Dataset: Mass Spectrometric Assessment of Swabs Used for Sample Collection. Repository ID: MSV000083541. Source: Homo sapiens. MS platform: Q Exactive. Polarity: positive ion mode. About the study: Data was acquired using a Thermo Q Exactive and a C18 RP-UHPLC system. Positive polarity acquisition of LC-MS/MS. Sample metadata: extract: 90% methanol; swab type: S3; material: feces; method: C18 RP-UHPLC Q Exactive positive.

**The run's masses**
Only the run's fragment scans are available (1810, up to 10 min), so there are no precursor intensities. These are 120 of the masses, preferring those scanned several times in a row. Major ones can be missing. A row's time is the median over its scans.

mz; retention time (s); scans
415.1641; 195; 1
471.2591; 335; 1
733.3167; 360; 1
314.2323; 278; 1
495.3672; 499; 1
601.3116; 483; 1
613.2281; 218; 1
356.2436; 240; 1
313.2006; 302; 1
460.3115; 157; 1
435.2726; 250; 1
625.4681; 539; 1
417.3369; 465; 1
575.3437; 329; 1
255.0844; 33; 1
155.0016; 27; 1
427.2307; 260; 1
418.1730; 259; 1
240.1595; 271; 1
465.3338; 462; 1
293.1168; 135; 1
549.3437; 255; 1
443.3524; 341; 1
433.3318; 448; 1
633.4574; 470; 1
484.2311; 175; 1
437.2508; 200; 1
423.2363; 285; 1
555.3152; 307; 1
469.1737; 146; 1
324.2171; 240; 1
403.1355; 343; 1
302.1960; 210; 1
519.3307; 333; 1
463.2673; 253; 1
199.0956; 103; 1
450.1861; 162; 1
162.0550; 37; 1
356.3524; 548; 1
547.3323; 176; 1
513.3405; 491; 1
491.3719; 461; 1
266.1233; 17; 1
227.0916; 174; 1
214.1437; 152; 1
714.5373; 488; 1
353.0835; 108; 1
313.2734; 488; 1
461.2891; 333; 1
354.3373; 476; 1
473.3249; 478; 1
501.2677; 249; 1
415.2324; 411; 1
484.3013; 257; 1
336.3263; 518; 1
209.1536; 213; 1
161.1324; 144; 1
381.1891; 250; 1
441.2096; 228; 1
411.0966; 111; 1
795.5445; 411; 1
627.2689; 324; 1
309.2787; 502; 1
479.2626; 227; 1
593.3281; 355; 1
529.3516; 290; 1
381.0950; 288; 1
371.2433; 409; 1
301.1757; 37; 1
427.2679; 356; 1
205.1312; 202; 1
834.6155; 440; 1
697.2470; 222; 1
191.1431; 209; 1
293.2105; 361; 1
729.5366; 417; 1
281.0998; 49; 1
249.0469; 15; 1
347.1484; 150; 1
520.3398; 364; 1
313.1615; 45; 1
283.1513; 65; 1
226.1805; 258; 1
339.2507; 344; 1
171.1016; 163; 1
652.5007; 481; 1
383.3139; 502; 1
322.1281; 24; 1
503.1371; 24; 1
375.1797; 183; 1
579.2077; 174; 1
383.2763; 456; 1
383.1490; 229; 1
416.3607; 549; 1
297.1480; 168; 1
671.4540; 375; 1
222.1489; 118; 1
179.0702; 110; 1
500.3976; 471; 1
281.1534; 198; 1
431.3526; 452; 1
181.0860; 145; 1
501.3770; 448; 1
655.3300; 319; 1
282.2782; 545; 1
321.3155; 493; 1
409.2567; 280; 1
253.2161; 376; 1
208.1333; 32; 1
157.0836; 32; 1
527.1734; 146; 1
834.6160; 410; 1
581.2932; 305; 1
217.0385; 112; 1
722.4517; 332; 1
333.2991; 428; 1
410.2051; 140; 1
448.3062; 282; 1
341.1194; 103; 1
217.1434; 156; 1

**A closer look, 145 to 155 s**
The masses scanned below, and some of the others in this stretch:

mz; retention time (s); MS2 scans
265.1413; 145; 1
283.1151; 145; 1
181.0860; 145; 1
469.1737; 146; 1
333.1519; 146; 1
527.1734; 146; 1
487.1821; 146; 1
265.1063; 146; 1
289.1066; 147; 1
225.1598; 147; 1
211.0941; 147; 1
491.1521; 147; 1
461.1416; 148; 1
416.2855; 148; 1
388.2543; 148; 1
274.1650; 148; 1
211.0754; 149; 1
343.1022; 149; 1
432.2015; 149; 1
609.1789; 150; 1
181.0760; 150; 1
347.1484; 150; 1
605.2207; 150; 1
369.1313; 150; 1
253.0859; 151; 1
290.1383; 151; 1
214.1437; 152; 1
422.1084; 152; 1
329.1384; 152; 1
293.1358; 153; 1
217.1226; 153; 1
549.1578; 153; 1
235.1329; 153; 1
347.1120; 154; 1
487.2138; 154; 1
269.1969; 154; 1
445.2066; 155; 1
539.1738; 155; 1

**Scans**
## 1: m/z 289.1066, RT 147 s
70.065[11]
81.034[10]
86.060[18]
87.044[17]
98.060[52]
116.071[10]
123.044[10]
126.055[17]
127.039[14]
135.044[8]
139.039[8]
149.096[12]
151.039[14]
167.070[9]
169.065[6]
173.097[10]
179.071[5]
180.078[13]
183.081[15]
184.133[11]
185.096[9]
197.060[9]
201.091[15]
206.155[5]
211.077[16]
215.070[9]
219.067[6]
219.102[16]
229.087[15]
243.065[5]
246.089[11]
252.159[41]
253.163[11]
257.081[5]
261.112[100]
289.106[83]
Losses from the precursor: CO to 261.112, C2H4O2 to 229.087. Fragments with one fitting formula: 149.096 C10H13O+, 139.039 C7H7O3+, 127.039 C6H7O3+, 126.055 C6H8NO2+, 123.044 C7H7O2+, 116.071 C5H10NO2+, 98.060 C5H8NO+, 87.044 C4H7O2+, 86.060 C4H8NO+, 81.034 C5H5O+, 70.065 C4H8N+. No confident formula. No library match.

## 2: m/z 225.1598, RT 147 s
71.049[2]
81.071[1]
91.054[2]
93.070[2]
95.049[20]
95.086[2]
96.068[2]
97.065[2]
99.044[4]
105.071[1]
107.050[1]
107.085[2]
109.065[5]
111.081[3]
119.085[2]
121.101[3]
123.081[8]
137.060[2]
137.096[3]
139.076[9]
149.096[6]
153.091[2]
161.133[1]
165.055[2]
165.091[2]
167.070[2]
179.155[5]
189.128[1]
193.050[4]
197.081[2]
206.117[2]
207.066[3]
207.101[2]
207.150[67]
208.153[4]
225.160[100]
Ion C12H21N2O2+, likely [M+H]+ of C12H20N2O2; structure open.
Peaks:
225.160: precursor
207.150: C12H19N2O+ loss of H2O
179.155: C11H19N2+ loss of CH2O2
149.096: C10H13O+ loss of C2H8N2O
139.076: C8H11O2+ loss of C4H10N2
137.096: C9H13O+ loss of C3H8N2O
123.081: C8H11O+
111.081: C7H11O+
109.065: C7H9O+
99.044: C5H7O2+
95.049: C6H7O+

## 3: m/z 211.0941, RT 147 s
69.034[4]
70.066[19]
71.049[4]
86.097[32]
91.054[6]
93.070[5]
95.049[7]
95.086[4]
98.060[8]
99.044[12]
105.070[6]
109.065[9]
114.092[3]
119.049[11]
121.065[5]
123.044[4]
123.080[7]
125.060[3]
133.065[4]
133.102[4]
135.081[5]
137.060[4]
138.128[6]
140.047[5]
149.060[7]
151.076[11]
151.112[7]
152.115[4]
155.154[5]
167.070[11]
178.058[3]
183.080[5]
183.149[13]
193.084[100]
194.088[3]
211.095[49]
Losses from the precursor: H2O to 193.084. Fragments with one fitting formula: 99.044 C5H7O2+, 70.066 C4H8N+. Commonly read as 70.066 (proline immonium), though other structures fit. No confident formula. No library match.

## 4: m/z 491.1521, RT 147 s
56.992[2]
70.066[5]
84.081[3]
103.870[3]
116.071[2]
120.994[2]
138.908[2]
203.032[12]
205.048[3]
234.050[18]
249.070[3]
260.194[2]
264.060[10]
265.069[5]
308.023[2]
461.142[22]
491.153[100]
Losses from the precursor: CH2O to 461.142. Fragments with one fitting formula: 116.071 C5H10NO2+, 84.081 C5H10N+, 70.066 C4H8N+. Commonly read as 70.066 (proline immonium), though other structures fit. No confident formula. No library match.

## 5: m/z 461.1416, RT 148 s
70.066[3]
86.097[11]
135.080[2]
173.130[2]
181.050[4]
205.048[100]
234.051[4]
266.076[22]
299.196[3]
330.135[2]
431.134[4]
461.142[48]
Fragments with one fitting formula: 86.097 C5H12N+. No confident formula. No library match.

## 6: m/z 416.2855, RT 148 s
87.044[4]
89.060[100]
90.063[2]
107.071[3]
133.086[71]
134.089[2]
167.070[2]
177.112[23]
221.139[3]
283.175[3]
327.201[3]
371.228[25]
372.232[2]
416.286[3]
Ion C18H42NO9+, likely [M+NH4]+ of C18H38O9; structure open. Likely class: Organooxygen compounds.
Peaks:
416.286: precursor
371.228: C16H35O9+ loss of C2H7N
177.112: C8H17O4+
89.060: C4H9O2+
Ranked candidates for C18H38O9 [M+NH4]+:
3,6,9,12,15,18,21,24-octaoxahexacosan-1-ol, CCOCCOCCOCCOCCOCCOCCOCCOCCO 41%
other 59%

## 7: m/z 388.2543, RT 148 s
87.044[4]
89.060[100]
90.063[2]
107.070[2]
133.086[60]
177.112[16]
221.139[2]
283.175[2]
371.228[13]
Likely Octaethylene glycol, OCCOCCOCCOCCOCCOCCOCCOCCO (C16H34O9, [M+NH4]+). Likely class: Organooxygen compounds.
Peaks:
371.228: C16H35O9+ loss of NH3
177.112: C8H17O4+ from *CCOCCOCCOCCO
89.060: C4H9O2+ from *CCOCCO
Ranked candidates for C16H34O9 [M+NH4]+:
Octaethylene glycol, OCCOCCOCCOCCOCCOCCOCCOCCO 90%
other 10%

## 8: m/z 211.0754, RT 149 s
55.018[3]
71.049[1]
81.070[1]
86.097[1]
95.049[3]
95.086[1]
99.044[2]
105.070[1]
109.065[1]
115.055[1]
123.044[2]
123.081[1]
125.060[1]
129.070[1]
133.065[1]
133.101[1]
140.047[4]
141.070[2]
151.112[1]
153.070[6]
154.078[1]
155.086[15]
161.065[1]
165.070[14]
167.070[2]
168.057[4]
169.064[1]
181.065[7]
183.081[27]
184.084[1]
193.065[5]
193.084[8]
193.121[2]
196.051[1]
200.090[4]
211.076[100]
Composition C14H11O2+; not identified further.
Peaks:
211.076: precursor
193.065: C14H9O+ loss of H2O
183.081: C13H11O+ loss of CO
181.065: C13H9O+ loss of CH2O
168.057: C12H8O+•
165.070: C13H9+ loss of CH2O2
155.086: C12H11+ loss of C2O2
153.070: C12H9+ loss of C2H2O2
141.070: C11H9+ loss of C3H2O2
129.070: C10H9+ loss of C4H2O2
123.044: C7H7O2+ loss of C7H4
95.049: C6H7O+
55.018: C3H3O+

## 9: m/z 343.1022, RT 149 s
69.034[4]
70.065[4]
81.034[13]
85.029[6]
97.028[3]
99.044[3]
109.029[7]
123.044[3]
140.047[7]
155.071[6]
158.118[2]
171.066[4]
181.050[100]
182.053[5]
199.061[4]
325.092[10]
[M+H-H2O]+ of C15H20O10; a weak lead is COc1cc(C(=O)OCC2OC(O)C(O)C(O)C2O)cc(OC)c1O or something close to it. Likely class: Tannins.
Peaks:
325.092: C15H17O8+ loss of H2O
181.050: C9H9O4+
155.071: C8H11O3+
109.029: C6H5O2+
85.029: C4H5O2+
81.034: C5H5O+
69.034: C4H5O+
Ranked candidates for C15H20O10 [M+H-H2O]+:
COc1cc(C(=O)OCC2OC(O)C(O)C(O)C2O)cc(OC)c1O 41%
Benzoic acid + 1O, 2MeO, O-Hex, COc1cc(C(=O)OC2OC(CO)C(O)C(O)C2O)cc(OC)c1O 5%
other 54%

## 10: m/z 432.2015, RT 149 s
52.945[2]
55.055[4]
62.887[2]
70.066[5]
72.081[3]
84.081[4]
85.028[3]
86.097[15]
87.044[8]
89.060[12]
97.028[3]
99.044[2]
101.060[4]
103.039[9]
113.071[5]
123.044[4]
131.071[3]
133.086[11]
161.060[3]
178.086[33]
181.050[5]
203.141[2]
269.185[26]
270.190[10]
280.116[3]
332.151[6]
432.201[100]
Fragments with one fitting formula: 123.044 C7H7O2+, 113.071 C5H9N2O+, 103.039 C4H7O3+, 101.060 C5H9O2+, 99.044 C5H7O2+, 97.028 C5H5O2+, 89.060 C4H9O2+, 87.044 C4H7O2+, 86.097 C5H12N+, 85.028 C4H5O2+, 84.081 C5H10N+, 72.081 C4H10N+, 70.066 C4H8N+, 55.055 C4H7+. Commonly read as 89.060 (polyethylene glycol unit), 86.097 (leucine or isoleucine immonium), 70.066 (proline immonium), though other structures fit. No confident formula. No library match.

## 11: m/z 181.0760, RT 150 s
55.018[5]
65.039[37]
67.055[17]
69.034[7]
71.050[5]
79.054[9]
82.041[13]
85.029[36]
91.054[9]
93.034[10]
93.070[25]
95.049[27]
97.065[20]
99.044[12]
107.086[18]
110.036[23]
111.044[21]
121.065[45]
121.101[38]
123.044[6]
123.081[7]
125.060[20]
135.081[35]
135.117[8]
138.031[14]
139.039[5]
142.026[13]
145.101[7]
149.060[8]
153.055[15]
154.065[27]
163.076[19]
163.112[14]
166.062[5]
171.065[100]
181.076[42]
Composition C12H9N2+; not identified further. This scan alone may not settle the call.

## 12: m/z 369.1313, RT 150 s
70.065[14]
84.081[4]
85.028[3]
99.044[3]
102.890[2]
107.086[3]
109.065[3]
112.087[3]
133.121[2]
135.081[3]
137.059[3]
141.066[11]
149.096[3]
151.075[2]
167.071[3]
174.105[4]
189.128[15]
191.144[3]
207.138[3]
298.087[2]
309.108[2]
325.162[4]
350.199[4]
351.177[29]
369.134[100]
Fragments with one fitting formula: 167.071 C9H11O3+, 149.096 C10H13O+, 141.066 C6H9N2O2+, 135.081 C9H11O+, 112.087 C5H10N3+, 109.065 C7H9O+, 107.086 C8H11+, 99.044 C5H7O2+, 85.028 C4H5O2+, 84.081 C5H10N+, 70.065 C4H8N+. Commonly read as 70.065 (proline immonium), though other structures fit. No confident formula. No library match.

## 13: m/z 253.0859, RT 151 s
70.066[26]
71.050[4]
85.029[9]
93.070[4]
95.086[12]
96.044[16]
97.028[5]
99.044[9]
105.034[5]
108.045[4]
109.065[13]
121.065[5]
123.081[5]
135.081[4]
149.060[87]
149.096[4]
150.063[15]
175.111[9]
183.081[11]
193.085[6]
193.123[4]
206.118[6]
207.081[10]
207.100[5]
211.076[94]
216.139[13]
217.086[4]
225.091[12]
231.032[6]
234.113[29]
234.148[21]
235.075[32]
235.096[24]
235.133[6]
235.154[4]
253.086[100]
Losses from the precursor: H2O to 235.075, CO to 225.091, C2H2O to 211.076, CH2O2 to 207.081. Fragments with one fitting formula: 121.065 C8H9O+, 99.044 C5H7O2+, 96.044 C5H6NO+, 95.086 C7H11+, 85.029 C4H5O2+, 70.066 C4H8N+. Commonly read as 70.066 (proline immonium), though other structures fit. No confident formula. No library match.

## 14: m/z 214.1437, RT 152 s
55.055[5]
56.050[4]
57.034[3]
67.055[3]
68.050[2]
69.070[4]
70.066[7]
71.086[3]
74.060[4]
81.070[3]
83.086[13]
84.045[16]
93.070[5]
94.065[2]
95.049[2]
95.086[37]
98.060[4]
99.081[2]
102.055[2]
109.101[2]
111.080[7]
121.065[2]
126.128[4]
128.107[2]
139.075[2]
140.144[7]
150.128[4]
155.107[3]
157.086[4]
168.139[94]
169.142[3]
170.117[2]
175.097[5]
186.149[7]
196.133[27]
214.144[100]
Composition C11H20NO3+; not identified further.
Peaks:
214.144: precursor
196.133: C11H18NO2+ loss of H2O
186.149: C10H20NO2+ loss of CO
168.139: C10H18NO+ loss of CH2O2
140.144: C9H18N+ loss of C2H2O3
111.080: C7H11O+
98.060: C5H8NO+
95.086: C7H11+
93.070: C7H9+
84.045: C4H6NO+
83.086: C6H11+
70.066: C4H8N+
56.050: C3H6N+
55.055: C4H7+

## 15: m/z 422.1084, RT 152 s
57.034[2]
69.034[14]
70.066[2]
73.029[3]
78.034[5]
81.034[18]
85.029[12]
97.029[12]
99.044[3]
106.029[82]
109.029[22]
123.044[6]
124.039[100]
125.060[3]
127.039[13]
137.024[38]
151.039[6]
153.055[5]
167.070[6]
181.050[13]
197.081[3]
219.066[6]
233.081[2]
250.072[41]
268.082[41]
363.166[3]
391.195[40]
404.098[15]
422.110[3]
Composition C19H20NO10+; not identified further.
Peaks:
422.110: precursor
404.098: C19H18NO9+ loss of H2O
268.082: C12H14NO6+
250.072: C12H12NO5+
219.066: C12H11O4+
181.050: C9H9O4+
167.070: C9H11O3+
153.055: C8H9O3+
151.039: C8H7O3+
137.024: C7H5O3+
127.039: C6H7O3+
124.039: C6H6NO2+
123.044: C7H7O2+
109.029: C6H5O2+
106.029: C6H4NO+
97.029: C5H5O2+
85.029: C4H5O2+
81.034: C5H5O+
78.034: C5H4N+
69.034: C4H5O+

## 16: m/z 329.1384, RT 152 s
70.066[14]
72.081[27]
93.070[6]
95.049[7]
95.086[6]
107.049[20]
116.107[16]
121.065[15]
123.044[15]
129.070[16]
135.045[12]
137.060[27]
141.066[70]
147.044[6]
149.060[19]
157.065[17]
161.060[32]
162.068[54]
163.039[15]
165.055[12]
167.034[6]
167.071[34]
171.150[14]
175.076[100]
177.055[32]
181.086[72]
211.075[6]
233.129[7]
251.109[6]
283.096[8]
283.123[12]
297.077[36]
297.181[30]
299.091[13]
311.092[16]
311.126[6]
Fragments with one fitting formula: 171.150 C9H19N2O+, 167.071 C9H11O3+, 141.066 C6H9N2O2+, 137.060 C8H9O2+, 129.070 C10H9+, 123.044 C7H7O2+, 121.065 C8H9O+, 116.107 C6H14NO+, 107.049 C7H7O+, 95.086 C7H11+, 95.049 C6H7O+, 93.070 C7H9+, 72.081 C4H10N+, 70.066 C4H8N+. Formula candidates: C11H25N2O7S+, score 0.38. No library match.

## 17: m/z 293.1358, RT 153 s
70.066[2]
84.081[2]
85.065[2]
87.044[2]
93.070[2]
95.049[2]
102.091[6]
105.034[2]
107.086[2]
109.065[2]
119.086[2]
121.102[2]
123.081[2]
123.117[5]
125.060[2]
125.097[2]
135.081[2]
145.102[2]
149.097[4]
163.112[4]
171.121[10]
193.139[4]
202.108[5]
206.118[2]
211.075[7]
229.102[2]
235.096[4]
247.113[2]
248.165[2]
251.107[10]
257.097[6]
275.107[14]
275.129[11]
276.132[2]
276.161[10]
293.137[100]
Fragments with one fitting formula: 163.112 C11H15O+, 149.097 C10H13O+, 135.081 C9H11O+, 125.060 C7H9O2+, 123.117 C9H15+, 123.081 C8H11O+, 119.086 C9H11+, 109.065 C7H9O+, 107.086 C8H11+, 102.091 C5H12NO+, 95.049 C6H7O+, 93.070 C7H9+, 87.044 C4H7O2+, 85.065 C5H9O+, 84.081 C5H10N+, 70.066 C4H8N+. Commonly read as 84.081 (lysine or pipecolate immonium), 70.066 (proline immonium), though other structures fit. No confident formula. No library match.

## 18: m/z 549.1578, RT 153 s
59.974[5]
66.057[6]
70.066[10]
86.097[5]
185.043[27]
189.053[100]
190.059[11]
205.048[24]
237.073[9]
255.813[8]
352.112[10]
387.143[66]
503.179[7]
Tentative composition C24H30NaO13+. This scan alone may not settle the call.
Peaks:
387.143: C19H24NaO7+
352.112: C15H21NaO8+•
237.073: C10H14NaO5+
205.048: C9H10NaO4+
189.053: C9H10NaO3+
185.043: C6H10NaO5+

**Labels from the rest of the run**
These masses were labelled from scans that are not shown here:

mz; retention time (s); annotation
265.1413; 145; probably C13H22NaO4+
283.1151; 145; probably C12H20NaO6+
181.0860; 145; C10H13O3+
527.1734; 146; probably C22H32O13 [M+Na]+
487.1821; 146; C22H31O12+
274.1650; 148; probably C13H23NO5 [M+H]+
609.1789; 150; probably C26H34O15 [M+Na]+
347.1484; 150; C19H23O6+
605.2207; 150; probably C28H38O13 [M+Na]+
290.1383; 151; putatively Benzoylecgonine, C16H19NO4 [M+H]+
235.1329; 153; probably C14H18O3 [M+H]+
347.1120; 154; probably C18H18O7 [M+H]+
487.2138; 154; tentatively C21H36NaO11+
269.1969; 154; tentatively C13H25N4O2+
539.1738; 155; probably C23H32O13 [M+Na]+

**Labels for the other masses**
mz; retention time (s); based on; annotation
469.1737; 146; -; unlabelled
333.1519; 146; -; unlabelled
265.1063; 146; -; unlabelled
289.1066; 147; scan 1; unlabelled
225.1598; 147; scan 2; probably C12H20N2O2 [M+H]+
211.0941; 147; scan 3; unlabelled
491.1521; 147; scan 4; unlabelled
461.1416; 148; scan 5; unlabelled
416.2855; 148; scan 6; probably C18H38O9 [M+NH4]+, in a PEG-type series, so probably a contaminant
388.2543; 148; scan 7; likely Octaethylene glycol, C16H34O9 [M+NH4]+, usually a lab contaminant
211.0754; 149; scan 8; C14H11O2+
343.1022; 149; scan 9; tentatively COc1cc(C(=O)OCC2OC(O)C(O)C(O)C2O)cc(OC)c1O or an isomer, C15H20O10 [M+H-H2O]+
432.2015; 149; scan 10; unlabelled
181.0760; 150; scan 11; probably C12H9N2+
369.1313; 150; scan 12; unlabelled
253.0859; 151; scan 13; unlabelled
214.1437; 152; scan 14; C11H20NO3+
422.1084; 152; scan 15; C19H20NO10+
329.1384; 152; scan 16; unlabelled
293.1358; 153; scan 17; unlabelled
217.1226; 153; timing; probably [M+H-H2O]+ of the molecule that gives 235.1329 (C14H18O3)
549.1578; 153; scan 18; tentatively C24H30NaO13+
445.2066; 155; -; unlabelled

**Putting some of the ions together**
- At 153 s, 2 masses probably come from one molecule, C14H18O3: 235.1329 [M+H]+ and 217.1226 [M+H-H2O]+.